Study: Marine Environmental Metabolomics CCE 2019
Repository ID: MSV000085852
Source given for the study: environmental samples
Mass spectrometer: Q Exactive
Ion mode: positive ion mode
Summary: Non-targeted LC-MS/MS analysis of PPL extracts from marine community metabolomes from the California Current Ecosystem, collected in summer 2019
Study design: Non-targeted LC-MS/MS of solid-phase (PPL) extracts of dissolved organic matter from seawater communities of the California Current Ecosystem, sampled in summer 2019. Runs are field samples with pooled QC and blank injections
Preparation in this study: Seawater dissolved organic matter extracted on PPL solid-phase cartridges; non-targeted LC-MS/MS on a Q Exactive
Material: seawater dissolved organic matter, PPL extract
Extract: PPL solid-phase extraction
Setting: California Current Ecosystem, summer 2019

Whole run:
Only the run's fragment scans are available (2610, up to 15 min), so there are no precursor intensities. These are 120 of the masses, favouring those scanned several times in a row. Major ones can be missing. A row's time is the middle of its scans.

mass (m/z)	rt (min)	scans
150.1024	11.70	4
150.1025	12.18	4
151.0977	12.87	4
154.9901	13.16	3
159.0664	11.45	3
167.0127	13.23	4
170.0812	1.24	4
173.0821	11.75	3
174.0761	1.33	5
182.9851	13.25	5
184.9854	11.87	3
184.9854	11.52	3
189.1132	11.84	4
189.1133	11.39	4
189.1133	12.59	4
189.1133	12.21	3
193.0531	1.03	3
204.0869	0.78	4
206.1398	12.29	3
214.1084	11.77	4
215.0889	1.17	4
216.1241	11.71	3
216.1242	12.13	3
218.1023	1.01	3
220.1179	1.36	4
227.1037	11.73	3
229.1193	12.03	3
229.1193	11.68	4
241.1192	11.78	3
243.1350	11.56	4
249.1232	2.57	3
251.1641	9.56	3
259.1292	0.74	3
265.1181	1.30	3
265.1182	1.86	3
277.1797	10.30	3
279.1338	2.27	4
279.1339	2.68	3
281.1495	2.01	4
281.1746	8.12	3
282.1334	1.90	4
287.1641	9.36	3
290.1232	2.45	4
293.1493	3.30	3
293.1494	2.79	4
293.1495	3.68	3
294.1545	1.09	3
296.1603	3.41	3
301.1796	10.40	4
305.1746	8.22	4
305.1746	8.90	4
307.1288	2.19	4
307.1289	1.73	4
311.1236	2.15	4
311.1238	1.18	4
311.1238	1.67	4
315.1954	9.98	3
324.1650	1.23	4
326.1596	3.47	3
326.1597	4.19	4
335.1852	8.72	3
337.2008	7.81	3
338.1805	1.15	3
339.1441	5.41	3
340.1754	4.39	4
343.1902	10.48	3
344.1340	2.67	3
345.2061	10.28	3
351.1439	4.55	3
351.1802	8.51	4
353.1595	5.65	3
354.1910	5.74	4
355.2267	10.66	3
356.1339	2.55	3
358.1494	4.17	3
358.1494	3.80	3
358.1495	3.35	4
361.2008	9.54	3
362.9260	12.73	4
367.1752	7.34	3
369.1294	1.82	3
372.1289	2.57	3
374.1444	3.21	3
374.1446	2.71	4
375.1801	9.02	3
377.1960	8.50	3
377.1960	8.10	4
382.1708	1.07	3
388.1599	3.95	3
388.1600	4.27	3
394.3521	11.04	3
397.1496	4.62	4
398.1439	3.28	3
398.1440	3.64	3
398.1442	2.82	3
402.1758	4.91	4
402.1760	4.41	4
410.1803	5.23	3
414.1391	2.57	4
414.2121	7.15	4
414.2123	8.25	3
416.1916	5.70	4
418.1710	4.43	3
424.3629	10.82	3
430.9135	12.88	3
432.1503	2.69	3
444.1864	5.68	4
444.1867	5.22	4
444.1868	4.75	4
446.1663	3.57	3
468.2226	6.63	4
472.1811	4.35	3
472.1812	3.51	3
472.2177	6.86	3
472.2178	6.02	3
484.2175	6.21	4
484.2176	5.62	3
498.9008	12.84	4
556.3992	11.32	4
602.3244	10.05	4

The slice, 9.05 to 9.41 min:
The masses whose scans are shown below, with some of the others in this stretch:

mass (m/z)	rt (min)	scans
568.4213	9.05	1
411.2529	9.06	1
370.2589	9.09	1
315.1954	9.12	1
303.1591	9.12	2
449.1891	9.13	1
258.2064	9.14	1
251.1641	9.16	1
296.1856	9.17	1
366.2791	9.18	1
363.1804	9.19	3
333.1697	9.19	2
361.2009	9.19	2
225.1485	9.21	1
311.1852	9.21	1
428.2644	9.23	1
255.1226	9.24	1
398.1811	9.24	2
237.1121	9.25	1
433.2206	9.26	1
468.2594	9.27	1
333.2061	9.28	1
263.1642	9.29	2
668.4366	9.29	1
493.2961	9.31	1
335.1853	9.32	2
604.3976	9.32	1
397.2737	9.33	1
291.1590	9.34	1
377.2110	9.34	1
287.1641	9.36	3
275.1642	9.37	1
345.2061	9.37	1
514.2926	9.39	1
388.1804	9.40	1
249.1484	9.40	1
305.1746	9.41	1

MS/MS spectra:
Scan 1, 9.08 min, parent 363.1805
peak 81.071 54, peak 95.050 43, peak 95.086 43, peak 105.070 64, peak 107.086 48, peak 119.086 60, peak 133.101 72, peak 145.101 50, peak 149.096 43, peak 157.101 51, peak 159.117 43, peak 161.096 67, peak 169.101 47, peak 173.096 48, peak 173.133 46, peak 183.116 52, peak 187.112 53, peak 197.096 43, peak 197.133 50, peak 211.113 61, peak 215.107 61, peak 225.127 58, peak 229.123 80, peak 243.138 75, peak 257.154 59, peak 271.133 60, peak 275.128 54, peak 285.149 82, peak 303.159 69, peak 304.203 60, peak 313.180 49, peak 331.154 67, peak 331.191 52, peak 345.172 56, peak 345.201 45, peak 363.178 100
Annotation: Likely formula C20H26O6 ([M+H]+, ion C20H27O6+). (p = 0.83).
Fragment ions:
  m/z 81.071 C6H9+
  m/z 95.050 C6H7O+
  m/z 95.086 C7H11+
  m/z 105.070 C8H9+
  m/z 107.086 C8H11+
  m/z 119.086 C9H11+
  m/z 149.096 C10H13O+
  m/z 159.117 C12H15+
  m/z 161.096 C11H13O+
  m/z 169.101 C13H13+
  m/z 173.133 C13H17+
  m/z 187.112 C13H15O+
  m/z 197.096 C14H13O+
  m/z 197.133 C15H17+
  m/z 215.107 C14H15O2+
  m/z 225.127 C16H17O+
  m/z 229.123 C15H17O2+
  m/z 243.138 C16H19O2+
  m/z 257.154 C17H21O2+
  m/z 271.133 C17H19O3+ loss of C3H8O3
  m/z 275.128 C16H19O4+ loss of C4H8O2
  m/z 285.149 C18H21O3+ loss of C2H6O3
  m/z 303.159 C18H23O4+ loss of C2H4O2
  m/z 331.154 C19H23O5+ loss of CH4O
  m/z 363.178 C20H27O6+ (precursor)

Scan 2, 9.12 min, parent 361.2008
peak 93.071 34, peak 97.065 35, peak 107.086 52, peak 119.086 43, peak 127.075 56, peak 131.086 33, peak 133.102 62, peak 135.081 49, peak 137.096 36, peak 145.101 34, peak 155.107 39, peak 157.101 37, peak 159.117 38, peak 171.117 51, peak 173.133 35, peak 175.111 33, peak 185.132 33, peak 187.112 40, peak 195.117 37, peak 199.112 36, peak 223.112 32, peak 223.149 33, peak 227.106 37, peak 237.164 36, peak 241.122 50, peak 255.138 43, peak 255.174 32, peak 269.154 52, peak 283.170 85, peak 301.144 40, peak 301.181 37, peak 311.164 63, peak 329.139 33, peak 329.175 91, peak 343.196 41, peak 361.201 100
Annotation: The ion is C21H29O5+. (p = 1.00).
Fragment ions:
  m/z 93.071 C7H9+
  m/z 97.065 C6H9O+
  m/z 107.086 C8H11+
  m/z 119.086 C9H11+
  m/z 127.075 C7H11O2+
  m/z 131.086 C10H11+
  m/z 135.081 C9H11O+
  m/z 137.096 C9H13O+
  m/z 155.107 C9H15O2+
  m/z 159.117 C12H15+
  m/z 171.117 C13H15+
  m/z 173.133 C13H17+
  m/z 175.111 C12H15O+
  m/z 185.132 C14H17+
  m/z 187.112 C13H15O+
  m/z 195.117 C15H15+
  m/z 199.112 C14H15O+
  m/z 223.149 C17H19+
  m/z 227.106 C15H15O2+
  m/z 237.164 C18H21+
  m/z 241.122 C16H17O2+
  m/z 255.138 C17H19O2+
  m/z 255.174 C18H23O+
  m/z 269.154 C18H21O2+ loss of C3H8O3
  m/z 283.170 C19H23O2+ loss of C2H6O3
  m/z 301.144 C18H21O4+ loss of C3H8O
  m/z 301.181 C19H25O3+ loss of C2H4O2
  m/z 311.164 C20H23O3+
  m/z 329.175 C20H25O4+ loss of CH4O
  m/z 361.201 C21H29O5+ (precursor)

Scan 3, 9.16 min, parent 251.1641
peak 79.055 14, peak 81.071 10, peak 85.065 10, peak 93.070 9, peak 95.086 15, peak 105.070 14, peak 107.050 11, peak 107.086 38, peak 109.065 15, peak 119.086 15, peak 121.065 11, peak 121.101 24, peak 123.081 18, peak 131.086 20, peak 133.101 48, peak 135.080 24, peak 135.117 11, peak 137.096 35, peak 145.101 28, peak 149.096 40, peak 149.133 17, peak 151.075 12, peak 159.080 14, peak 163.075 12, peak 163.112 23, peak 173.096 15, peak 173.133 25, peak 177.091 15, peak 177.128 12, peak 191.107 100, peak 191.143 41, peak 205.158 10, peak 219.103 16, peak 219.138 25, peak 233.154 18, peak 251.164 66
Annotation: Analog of 3a-hydroxy-3,5a,9-trimethyl-3,4,5,6,7,9b-hexahydrobenzo[g][1]benzofuran-2,8-dione (CC1=C2C3OC(=O)C(C)C3(O)CCC2(C)CCC1=O); mass difference -13.9793, +H2 -O. 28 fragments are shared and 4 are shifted. So [M+H]+ of C15H22O3. Treat the relationship as a lead only.
Fragment ions:
  m/z 79.055 C6H7+
  m/z 81.071 C6H9+
  m/z 93.070 C7H9+
  m/z 95.086 C7H11+
  m/z 105.070 C8H9+
  m/z 107.086 C8H11+
  m/z 109.065 C7H9O+
  m/z 119.086 C9H11+
  m/z 121.065 C8H9O+
  m/z 121.101 C9H13+
  m/z 123.081 C8H11O+
  m/z 131.086 C10H11+
  m/z 135.080 C9H11O+
  m/z 135.117 C10H15+
  m/z 137.096 C9H13O+
  m/z 149.096 C10H13O+
  m/z 149.133 C11H17+
  m/z 163.112 C11H15O+ loss of C4H8O2
  m/z 173.133 C13H17+ loss of C2H6O3
  m/z 177.128 C12H17O+ loss of C3H6O2
  m/z 191.107 C12H15O2+ loss of C3H8O
  m/z 191.143 C13H19O+ loss of C2H4O2
  m/z 205.158 C14H21O+ loss of CH2O2
  m/z 219.138 C14H19O2+ loss of CH4O
  m/z 233.154 C15H21O2+ loss of H2O
  m/z 251.164 C15H23O3+ (precursor)

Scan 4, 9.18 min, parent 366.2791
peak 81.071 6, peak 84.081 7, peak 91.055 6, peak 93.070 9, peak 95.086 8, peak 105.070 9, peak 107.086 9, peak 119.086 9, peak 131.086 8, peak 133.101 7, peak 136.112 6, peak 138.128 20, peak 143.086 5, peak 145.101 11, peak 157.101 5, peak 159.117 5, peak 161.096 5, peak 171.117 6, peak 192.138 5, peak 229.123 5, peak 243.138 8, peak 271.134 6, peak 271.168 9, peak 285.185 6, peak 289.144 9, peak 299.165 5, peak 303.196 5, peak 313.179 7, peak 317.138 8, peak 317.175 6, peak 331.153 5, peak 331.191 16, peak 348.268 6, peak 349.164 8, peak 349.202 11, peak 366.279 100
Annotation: Ion formula probably C25H36NO+. A better scan would help confirm this. (p = 0.77).
Fragment ions:
  m/z 81.071 C6H9+
  m/z 84.081 C5H10N+
  m/z 91.055 C7H7+
  m/z 93.070 C7H9+
  m/z 95.086 C7H11+
  m/z 105.070 C8H9+
  m/z 107.086 C8H11+
  m/z 119.086 C9H11+
  m/z 131.086 C10H11+
  m/z 136.112 C9H14N+
  m/z 138.128 C9H16N+
  m/z 143.086 C11H11+
  m/z 159.117 C12H15+
  m/z 161.096 C11H13O+
  m/z 171.117 C13H15+
  m/z 192.138 C12H18NO+
  m/z 348.268 C25H34N+ loss of H2O
  m/z 366.279 C25H36NO+ (precursor)

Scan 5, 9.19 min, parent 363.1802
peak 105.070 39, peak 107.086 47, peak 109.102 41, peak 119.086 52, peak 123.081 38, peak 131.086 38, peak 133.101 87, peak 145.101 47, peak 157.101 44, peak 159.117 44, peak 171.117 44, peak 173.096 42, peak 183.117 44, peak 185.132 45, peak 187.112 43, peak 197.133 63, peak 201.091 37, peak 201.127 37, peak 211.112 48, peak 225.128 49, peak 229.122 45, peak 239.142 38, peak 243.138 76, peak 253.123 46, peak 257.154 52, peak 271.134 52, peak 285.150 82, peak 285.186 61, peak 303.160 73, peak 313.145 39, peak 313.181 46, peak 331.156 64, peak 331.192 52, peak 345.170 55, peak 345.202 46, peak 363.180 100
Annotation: The ion is C20H27O6+. (p = 1.00).
Fragment ions:
  m/z 105.070 C8H9+
  m/z 107.086 C8H11+
  m/z 109.102 C8H13+
  m/z 119.086 C9H11+
  m/z 123.081 C8H11O+
  m/z 131.086 C10H11+
  m/z 159.117 C12H15+
  m/z 171.117 C13H15+
  m/z 183.117 C14H15+
  m/z 185.132 C14H17+
  m/z 187.112 C13H15O+
  m/z 197.133 C15H17+
  m/z 201.091 C13H13O2+
  m/z 201.127 C14H17O+
  m/z 211.112 C15H15O+
  m/z 225.128 C16H17O+
  m/z 229.122 C15H17O2+
  m/z 243.138 C16H19O2+
  m/z 253.123 C17H17O2+
  m/z 257.154 C17H21O2+
  m/z 271.134 C17H19O3+ loss of C3H8O3
  m/z 285.150 C18H21O3+ loss of C2H6O3
  m/z 285.186 C19H25O2+ loss of CH2O4
  m/z 303.160 C18H23O4+ loss of C2H4O2
  m/z 313.145 C19H21O4+
  m/z 331.156 C19H23O5+ loss of CH4O
  m/z 345.170 C20H25O5+ loss of H2O
  m/z 363.180 C20H27O6+ (precursor)

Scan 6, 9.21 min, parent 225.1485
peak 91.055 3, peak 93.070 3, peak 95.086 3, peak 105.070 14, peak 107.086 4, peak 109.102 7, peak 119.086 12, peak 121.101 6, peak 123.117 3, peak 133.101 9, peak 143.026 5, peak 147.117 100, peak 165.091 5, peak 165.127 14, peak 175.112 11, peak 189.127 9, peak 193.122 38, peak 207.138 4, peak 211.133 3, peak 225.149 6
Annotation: Likely formula C13H20O3 ([M+H]+, ion C13H21O3+). (p = 0.96).
Fragment ions:
  m/z 105.070 C8H9+
  m/z 107.086 C8H11+
  m/z 109.102 C8H13+
  m/z 119.086 C9H11+
  m/z 121.101 C9H13+
  m/z 147.117 C11H15+ loss of C2H6O3
  m/z 165.091 C10H13O2+ loss of C3H8O
  m/z 165.127 C11H17O+ loss of C2H4O2
  m/z 175.112 C12H15O+
  m/z 189.127 C13H17O+ loss of 2 H2O
  m/z 193.122 C12H17O2+ loss of CH4O
  m/z 225.149 C13H21O3+ (precursor)

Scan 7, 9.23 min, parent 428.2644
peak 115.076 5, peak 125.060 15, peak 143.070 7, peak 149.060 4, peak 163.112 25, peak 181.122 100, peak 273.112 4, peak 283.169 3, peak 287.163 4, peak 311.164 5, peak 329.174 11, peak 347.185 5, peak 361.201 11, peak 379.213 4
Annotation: Likely formula C22H34O7 ([M+NH4]+, ion C22H38NO7+). (p = 0.88).
Fragment ions:
  m/z 115.076 C6H11O2+
  m/z 125.060 C7H9O2+
  m/z 143.070 C7H11O3+
  m/z 149.060 C9H9O2+
  m/z 163.112 C11H15O+
  m/z 181.122 C11H17O2+
  m/z 311.164 C20H23O3+
  m/z 329.174 C20H25O4+
  m/z 347.185 C20H27O5+
  m/z 361.201 C21H29O5+
  m/z 379.213 C21H31O6+

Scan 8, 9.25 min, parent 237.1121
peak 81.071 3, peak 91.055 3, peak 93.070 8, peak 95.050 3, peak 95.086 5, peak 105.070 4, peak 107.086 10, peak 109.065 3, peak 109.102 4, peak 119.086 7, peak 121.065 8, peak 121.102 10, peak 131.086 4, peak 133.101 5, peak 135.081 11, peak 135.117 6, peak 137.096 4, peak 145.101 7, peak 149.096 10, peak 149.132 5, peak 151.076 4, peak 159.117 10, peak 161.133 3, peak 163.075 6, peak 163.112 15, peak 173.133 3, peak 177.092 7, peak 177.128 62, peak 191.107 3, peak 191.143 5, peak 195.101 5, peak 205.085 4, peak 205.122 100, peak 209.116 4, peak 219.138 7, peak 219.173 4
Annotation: The ion is C13H17O4+. (p = 0.99).
Fragment ions:
  m/z 93.070 C7H9+
  m/z 95.086 C7H11+
  m/z 107.086 C8H11+
  m/z 109.102 C8H13+
  m/z 119.086 C9H11+
  m/z 121.065 C8H9O+
  m/z 121.102 C9H13+
  m/z 131.086 C10H11+
  m/z 135.081 C9H11O+
  m/z 135.117 C10H15+
  m/z 149.096 C10H13O+ loss of C3H4O3
  m/z 149.132 C11H17+ loss of C2O4
  m/z 151.076 C9H11O2+ loss of C4H6O2
  m/z 159.117 C12H15+ loss of CH2O4
  m/z 163.075 C10H11O2+ loss of C3H6O2
  m/z 163.112 C11H15O+ loss of C2H2O3
  m/z 177.092 C11H13O2+ loss of C2H4O2
  m/z 195.101 C11H15O3+ loss of C2H2O

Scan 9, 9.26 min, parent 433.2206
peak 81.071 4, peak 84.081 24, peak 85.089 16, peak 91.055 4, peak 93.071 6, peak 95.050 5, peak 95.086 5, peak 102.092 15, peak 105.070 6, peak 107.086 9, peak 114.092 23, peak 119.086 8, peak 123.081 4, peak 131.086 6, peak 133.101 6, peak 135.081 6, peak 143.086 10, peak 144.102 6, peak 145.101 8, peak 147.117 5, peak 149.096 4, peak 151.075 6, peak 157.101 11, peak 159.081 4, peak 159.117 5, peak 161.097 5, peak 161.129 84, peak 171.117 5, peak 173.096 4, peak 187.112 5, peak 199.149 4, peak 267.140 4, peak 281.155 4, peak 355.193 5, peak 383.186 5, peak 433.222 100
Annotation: Appears at about the same time as scan 7, and the two masses fit one molecule, C22H34O7, as [M+NH4]+ there and [M+Na]+ here. Going by this scan only: By mass alone: 171.117 C13H15+, 161.129 C7H17N2O2+, 159.117 C12H15+, 147.117 C11H15+, 144.102 C7H14NO2+, 143.086 C11H11+, 135.081 C9H11O+, 131.086 C10H11+, 119.086 C9H11+, 114.092 C6H12NO+, 107.086 C8H11+, 105.070 C8H9+, 102.092 C5H12NO+, 95.086 C7H11+, 95.050 C6H7O+, 93.071 C7H9+, 91.055 C7H7+, 84.081 C5H10N+. Often a marker: 84.081 (lysine or pipecolate immonium); isomers are possible. No formula scored well. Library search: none.

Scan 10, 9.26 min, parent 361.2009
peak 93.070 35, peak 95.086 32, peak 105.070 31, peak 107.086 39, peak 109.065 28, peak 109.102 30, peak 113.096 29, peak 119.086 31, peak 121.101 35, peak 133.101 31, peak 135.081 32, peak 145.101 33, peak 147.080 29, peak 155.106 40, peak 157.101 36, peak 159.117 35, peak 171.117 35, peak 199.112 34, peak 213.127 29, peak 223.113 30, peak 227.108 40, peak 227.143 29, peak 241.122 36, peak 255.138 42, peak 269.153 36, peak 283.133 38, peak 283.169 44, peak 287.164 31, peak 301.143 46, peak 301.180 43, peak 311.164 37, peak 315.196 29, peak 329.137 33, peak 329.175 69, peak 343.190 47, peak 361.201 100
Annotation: The ion is C21H29O5+. (p = 0.99).
Fragment ions:
  m/z 93.070 C7H9+
  m/z 95.086 C7H11+
  m/z 105.070 C8H9+
  m/z 107.086 C8H11+
  m/z 109.065 C7H9O+
  m/z 109.102 C8H13+
  m/z 113.096 C7H13O+
  m/z 119.086 C9H11+
  m/z 121.101 C9H13+
  m/z 135.081 C9H11O+
  m/z 147.080 C10H11O+
  m/z 155.106 C9H15O2+
  m/z 159.117 C12H15+
  m/z 171.117 C13H15+
  m/z 199.112 C14H15O+
  m/z 213.127 C15H17O+
  m/z 227.108 C15H15O2+
  m/z 227.143 C16H19O+
  m/z 241.122 C16H17O2+
  m/z 255.138 C17H19O2+
  m/z 269.153 C18H21O2+ loss of C3H8O3
  m/z 283.133 C18H19O3+
  m/z 283.169 C19H23O2+ loss of C2H6O3
  m/z 287.164 C18H23O3+ loss of C3H6O2
  m/z 301.143 C18H21O4+ loss of C3H8O
  m/z 301.180 C19H25O3+ loss of C2H4O2
  m/z 311.164 C20H23O3+
  m/z 315.196 C20H27O3+ loss of CH2O2
  m/z 329.175 C20H25O4+ loss of CH4O
  m/z 343.190 C21H27O4+ loss of H2O
  m/z 361.201 C21H29O5+ (precursor)

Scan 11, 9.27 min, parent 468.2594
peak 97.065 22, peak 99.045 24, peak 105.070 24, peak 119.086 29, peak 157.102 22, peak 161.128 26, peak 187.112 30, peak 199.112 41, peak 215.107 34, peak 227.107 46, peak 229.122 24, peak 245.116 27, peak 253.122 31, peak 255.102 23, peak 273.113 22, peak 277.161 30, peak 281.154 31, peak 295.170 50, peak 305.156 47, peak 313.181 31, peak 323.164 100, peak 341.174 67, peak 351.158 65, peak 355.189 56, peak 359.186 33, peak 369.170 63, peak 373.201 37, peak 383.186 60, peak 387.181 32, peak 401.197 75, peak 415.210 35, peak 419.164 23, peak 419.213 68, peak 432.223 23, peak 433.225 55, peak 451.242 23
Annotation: Likely formula C24H34O8 ([M+NH4]+, ion C24H38NO8+). (p = 0.96).
Fragment ions:
  m/z 97.065 C6H9O+
  m/z 99.045 C5H7O2+
  m/z 105.070 C8H9+
  m/z 119.086 C9H11+
  m/z 187.112 C13H15O+
  m/z 199.112 C14H15O+
  m/z 215.107 C14H15O2+
  m/z 227.107 C15H15O2+
  m/z 229.122 C15H17O2+
  m/z 253.122 C17H17O2+
  m/z 255.102 C16H15O3+
  m/z 323.164 C21H23O3+
  m/z 341.174 C21H25O4+
  m/z 359.186 C21H27O5+
  m/z 369.170 C22H25O5+
  m/z 373.201 C22H29O5+
  m/z 383.186 C23H27O5+
  m/z 387.181 C22H27O6+
  m/z 401.197 C23H29O6+
  m/z 433.225 C24H33O7+ loss of H2O + NH3

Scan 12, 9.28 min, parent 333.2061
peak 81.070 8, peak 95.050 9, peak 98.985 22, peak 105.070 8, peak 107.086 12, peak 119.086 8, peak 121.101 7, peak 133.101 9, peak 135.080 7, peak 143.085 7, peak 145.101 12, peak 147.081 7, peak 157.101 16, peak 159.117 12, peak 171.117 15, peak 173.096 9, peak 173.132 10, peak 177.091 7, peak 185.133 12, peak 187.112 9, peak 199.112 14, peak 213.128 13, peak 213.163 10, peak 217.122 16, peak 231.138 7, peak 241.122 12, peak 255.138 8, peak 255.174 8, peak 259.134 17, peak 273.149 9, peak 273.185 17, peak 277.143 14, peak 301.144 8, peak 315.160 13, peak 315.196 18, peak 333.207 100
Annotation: The ion is C20H29O4+. (p = 0.99).
Fragment ions:
  m/z 81.070 C6H9+
  m/z 95.050 C6H7O+
  m/z 105.070 C8H9+
  m/z 107.086 C8H11+
  m/z 119.086 C9H11+
  m/z 121.101 C9H13+
  m/z 135.080 C9H11O+
  m/z 143.085 C11H11+
  m/z 147.081 C10H11O+
  m/z 159.117 C12H15+
  m/z 171.117 C13H15+
  m/z 173.132 C13H17+
  m/z 177.091 C11H13O2+
  m/z 185.133 C14H17+
  m/z 187.112 C13H15O+
  m/z 199.112 C14H15O+
  m/z 213.128 C15H17O+
  m/z 213.163 C16H21+
  m/z 217.122 C14H17O2+
  m/z 231.138 C15H19O2+
  m/z 255.138 C17H19O2+
  m/z 255.174 C18H23O+ loss of C2H6O3
  m/z 259.134 C16H19O3+ loss of C4H10O
  m/z 273.149 C17H21O3+ loss of C3H8O
  m/z 273.185 C18H25O2+ loss of C2H4O2
  m/z 277.143 C16H21O4+ loss of C4H8
  m/z 315.196 C20H27O3+ loss of H2O
  m/z 333.207 C20H29O4+ (precursor)

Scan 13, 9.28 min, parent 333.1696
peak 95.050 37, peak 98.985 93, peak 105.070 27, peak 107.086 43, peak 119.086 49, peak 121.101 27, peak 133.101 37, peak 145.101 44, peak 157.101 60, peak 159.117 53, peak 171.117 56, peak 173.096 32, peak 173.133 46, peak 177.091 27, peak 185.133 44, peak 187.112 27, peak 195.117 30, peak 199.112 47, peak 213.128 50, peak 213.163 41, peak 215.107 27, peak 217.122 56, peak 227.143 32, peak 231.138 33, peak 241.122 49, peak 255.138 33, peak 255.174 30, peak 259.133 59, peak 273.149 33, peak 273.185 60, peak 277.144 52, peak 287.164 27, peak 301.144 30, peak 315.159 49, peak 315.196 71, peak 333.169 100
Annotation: The ion is C19H25O5+. (p = 0.99).
Fragment ions:
  m/z 95.050 C6H7O+
  m/z 105.070 C8H9+
  m/z 107.086 C8H11+
  m/z 119.086 C9H11+
  m/z 121.101 C9H13+
  m/z 159.117 C12H15+
  m/z 171.117 C13H15+
  m/z 173.133 C13H17+
  m/z 177.091 C11H13O2+
  m/z 185.133 C14H17+
  m/z 187.112 C13H15O+
  m/z 195.117 C15H15+
  m/z 199.112 C14H15O+
  m/z 213.128 C15H17O+
  m/z 215.107 C14H15O2+
  m/z 217.122 C14H17O2+
  m/z 227.143 C16H19O+
  m/z 231.138 C15H19O2+
  m/z 241.122 C16H17O2+ loss of C3H8O3
  m/z 255.138 C17H19O2+ loss of C2H6O3
  m/z 255.174 C18H23O+ loss of CH2O4
  m/z 259.133 C16H19O3+ loss of C3H6O2
  m/z 273.149 C17H21O3+ loss of C2H4O2
  m/z 277.144 C16H21O4+ loss of C3H4O
  m/z 287.164 C18H23O3+ loss of CH2O2
  m/z 301.144 C18H21O4+ loss of CH4O
  m/z 315.159 C19H23O4+ loss of H2O
  m/z 333.169 C19H25O5+ (precursor)

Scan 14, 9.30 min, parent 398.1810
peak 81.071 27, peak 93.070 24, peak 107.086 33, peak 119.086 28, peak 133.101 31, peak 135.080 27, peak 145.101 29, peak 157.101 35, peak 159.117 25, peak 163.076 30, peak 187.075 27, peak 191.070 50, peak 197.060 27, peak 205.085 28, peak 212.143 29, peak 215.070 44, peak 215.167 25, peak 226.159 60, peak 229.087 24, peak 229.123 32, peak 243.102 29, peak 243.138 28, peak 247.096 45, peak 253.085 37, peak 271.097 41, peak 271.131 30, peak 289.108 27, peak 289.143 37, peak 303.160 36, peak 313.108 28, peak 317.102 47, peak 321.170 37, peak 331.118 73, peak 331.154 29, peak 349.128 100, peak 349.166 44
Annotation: The ion is C19H28NO8+. (p = 0.99).
Fragment ions:
  m/z 81.071 C6H9+
  m/z 93.070 C7H9+
  m/z 107.086 C8H11+
  m/z 119.086 C9H11+
  m/z 135.080 C9H11O+
  m/z 159.117 C12H15+
  m/z 163.076 C10H11O2+
  m/z 187.075 C12H11O2+
  m/z 191.070 C11H11O3+
  m/z 197.060 C13H9O2+
  m/z 205.085 C12H13O3+
  m/z 212.143 C15H18N+
  m/z 215.070 C13H11O3+
  m/z 215.167 C15H21N+•
  m/z 226.159 C16H20N+
  m/z 229.123 C15H17O2+
  m/z 243.138 C16H19O2+
  m/z 247.096 C14H15O4+
  m/z 271.097 C16H15O4+
  m/z 289.108 C16H17O5+
  m/z 289.143 C17H21O4+
  m/z 303.160 C18H23O4+ loss of CH5NO4
  m/z 313.108 C18H17O5+
  m/z 317.102 C17H17O6+
  m/z 321.170 C18H25O5+ loss of CH3NO3
  m/z 331.118 C18H19O6+
  m/z 349.128 C18H21O7+

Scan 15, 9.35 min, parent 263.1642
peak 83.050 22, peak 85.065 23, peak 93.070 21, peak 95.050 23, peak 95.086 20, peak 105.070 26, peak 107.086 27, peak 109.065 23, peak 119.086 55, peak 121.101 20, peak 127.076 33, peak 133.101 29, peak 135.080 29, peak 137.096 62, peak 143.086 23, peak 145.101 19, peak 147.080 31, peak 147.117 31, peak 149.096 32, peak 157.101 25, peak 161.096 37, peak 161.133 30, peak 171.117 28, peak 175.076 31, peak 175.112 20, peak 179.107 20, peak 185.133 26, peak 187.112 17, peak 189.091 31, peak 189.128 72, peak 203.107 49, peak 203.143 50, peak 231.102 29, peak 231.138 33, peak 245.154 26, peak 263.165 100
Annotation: The ion is C16H23O3+. (p = 1.00).
Fragment ions:
  m/z 83.050 C5H7O+
  m/z 85.065 C5H9O+
  m/z 93.070 C7H9+
  m/z 95.050 C6H7O+
  m/z 95.086 C7H11+
  m/z 105.070 C8H9+
  m/z 107.086 C8H11+
  m/z 109.065 C7H9O+
  m/z 119.086 C9H11+
  m/z 121.101 C9H13+
  m/z 127.076 C7H11O2+
  m/z 135.080 C9H11O+
  m/z 137.096 C9H13O+
  m/z 143.086 C11H11+
  m/z 147.080 C10H11O+
  m/z 147.117 C11H15+
  m/z 149.096 C10H13O+
  m/z 161.096 C11H13O+
  m/z 161.133 C12H17+
  m/z 171.117 C13H15+ loss of C3H8O3
  m/z 175.076 C11H11O2+ loss of C5H12O
  m/z 175.112 C12H15O+ loss of C4H8O2
  m/z 179.107 C11H15O2+ loss of C5H8O
  m/z 185.133 C14H17+ loss of C2H6O3
  m/z 187.112 C13H15O+ loss of C3H8O2
  m/z 189.091 C12H13O2+ loss of C4H10O
  m/z 189.128 C13H17O+ loss of C3H6O2
  m/z 203.107 C13H15O2+ loss of C3H8O
  m/z 203.143 C14H19O+ loss of C2H4O2
  m/z 231.138 C15H19O2+ loss of CH4O
  m/z 245.154 C16H21O2+ loss of H2O
  m/z 263.165 C16H23O3+ (precursor)

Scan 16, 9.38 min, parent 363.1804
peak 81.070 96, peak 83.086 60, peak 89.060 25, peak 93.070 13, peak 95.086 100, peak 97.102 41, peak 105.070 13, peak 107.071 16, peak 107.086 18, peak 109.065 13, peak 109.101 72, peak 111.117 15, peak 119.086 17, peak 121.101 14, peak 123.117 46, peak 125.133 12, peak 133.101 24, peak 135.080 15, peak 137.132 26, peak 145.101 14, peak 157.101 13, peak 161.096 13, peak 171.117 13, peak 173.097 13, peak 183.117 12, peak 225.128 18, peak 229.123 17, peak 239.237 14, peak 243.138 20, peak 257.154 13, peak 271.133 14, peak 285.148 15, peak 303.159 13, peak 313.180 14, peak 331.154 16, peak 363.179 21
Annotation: The ion is C20H27O6+. (p = 1.00).
Fragment ions:
  m/z 81.070 C6H9+
  m/z 83.086 C6H11+
  m/z 89.060 C4H9O2+
  m/z 93.070 C7H9+
  m/z 95.086 C7H11+
  m/z 97.102 C7H13+
  m/z 105.070 C8H9+
  m/z 107.071 C4H11O3+
  m/z 107.086 C8H11+
  m/z 109.065 C7H9O+
  m/z 109.101 C8H13+
  m/z 111.117 C8H15+
  m/z 119.086 C9H11+
  m/z 121.101 C9H13+
  m/z 123.117 C9H15+
  m/z 125.133 C9H17+
  m/z 135.080 C9H11O+
  m/z 137.132 C10H17+
  m/z 161.096 C11H13O+
  m/z 171.117 C13H15+
  m/z 183.117 C14H15+
  m/z 225.128 C16H17O+
  m/z 229.123 C15H17O2+
  m/z 243.138 C16H19O2+
  m/z 257.154 C17H21O2+
  m/z 271.133 C17H19O3+ loss of C3H8O3
  m/z 285.148 C18H21O3+ loss of C2H6O3
  m/z 303.159 C18H23O4+ loss of C2H4O2
  m/z 331.154 C19H23O5+ loss of CH4O
  m/z 363.179 C20H27O6+ (precursor)

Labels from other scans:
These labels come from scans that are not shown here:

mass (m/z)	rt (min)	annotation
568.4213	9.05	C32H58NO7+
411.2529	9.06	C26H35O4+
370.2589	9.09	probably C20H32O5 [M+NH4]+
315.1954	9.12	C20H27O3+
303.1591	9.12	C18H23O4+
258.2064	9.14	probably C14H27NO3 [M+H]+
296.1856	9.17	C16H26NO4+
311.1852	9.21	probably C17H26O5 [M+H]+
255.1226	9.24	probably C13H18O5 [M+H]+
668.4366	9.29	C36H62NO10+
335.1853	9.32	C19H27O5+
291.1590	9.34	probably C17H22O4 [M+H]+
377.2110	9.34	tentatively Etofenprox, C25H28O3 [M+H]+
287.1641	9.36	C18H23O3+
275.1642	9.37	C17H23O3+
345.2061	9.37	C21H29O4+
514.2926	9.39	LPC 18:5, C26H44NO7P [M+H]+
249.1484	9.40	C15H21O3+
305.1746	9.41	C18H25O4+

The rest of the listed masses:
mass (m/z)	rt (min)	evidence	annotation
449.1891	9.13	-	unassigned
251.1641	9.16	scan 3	probably C15H22O3 [M+H]+
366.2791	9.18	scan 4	tentatively C25H36NO+
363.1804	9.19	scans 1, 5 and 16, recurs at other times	probably C20H26O6 [M+H]+ (perhaps background, or a peak's tail)
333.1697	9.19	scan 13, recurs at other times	C19H25O5+ (perhaps background, or a peak's tail)
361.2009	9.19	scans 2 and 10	C21H29O5+
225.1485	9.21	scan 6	probably C13H20O3 [M+H]+
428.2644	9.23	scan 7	probably C22H34O7 [M+NH4]+
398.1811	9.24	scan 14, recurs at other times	C19H28NO8+ (perhaps background, or a peak's tail)
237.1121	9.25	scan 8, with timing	probably [M+H-H2O]+ of the molecule that gives 255.1226 (C13H18O5)
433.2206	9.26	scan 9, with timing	probably [M+Na]+ of the molecule that gives 428.2644 (C22H34O7)
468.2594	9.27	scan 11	probably C24H34O8 [M+NH4]+
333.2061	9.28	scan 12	C20H29O4+
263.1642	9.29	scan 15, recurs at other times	C16H23O3+ (perhaps background, or a peak's tail)
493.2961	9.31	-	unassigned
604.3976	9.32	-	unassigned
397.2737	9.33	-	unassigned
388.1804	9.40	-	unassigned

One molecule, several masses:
- At 9.23 min, 2 masses probably come from one molecule, C22H34O7: 428.2644 [M+NH4]+ and 433.2206 [M+Na]+.
- At 9.24 min, 2 masses probably come from one molecule, C13H18O5: 255.1226 [M+H]+ and 237.1121 [M+H-H2O]+.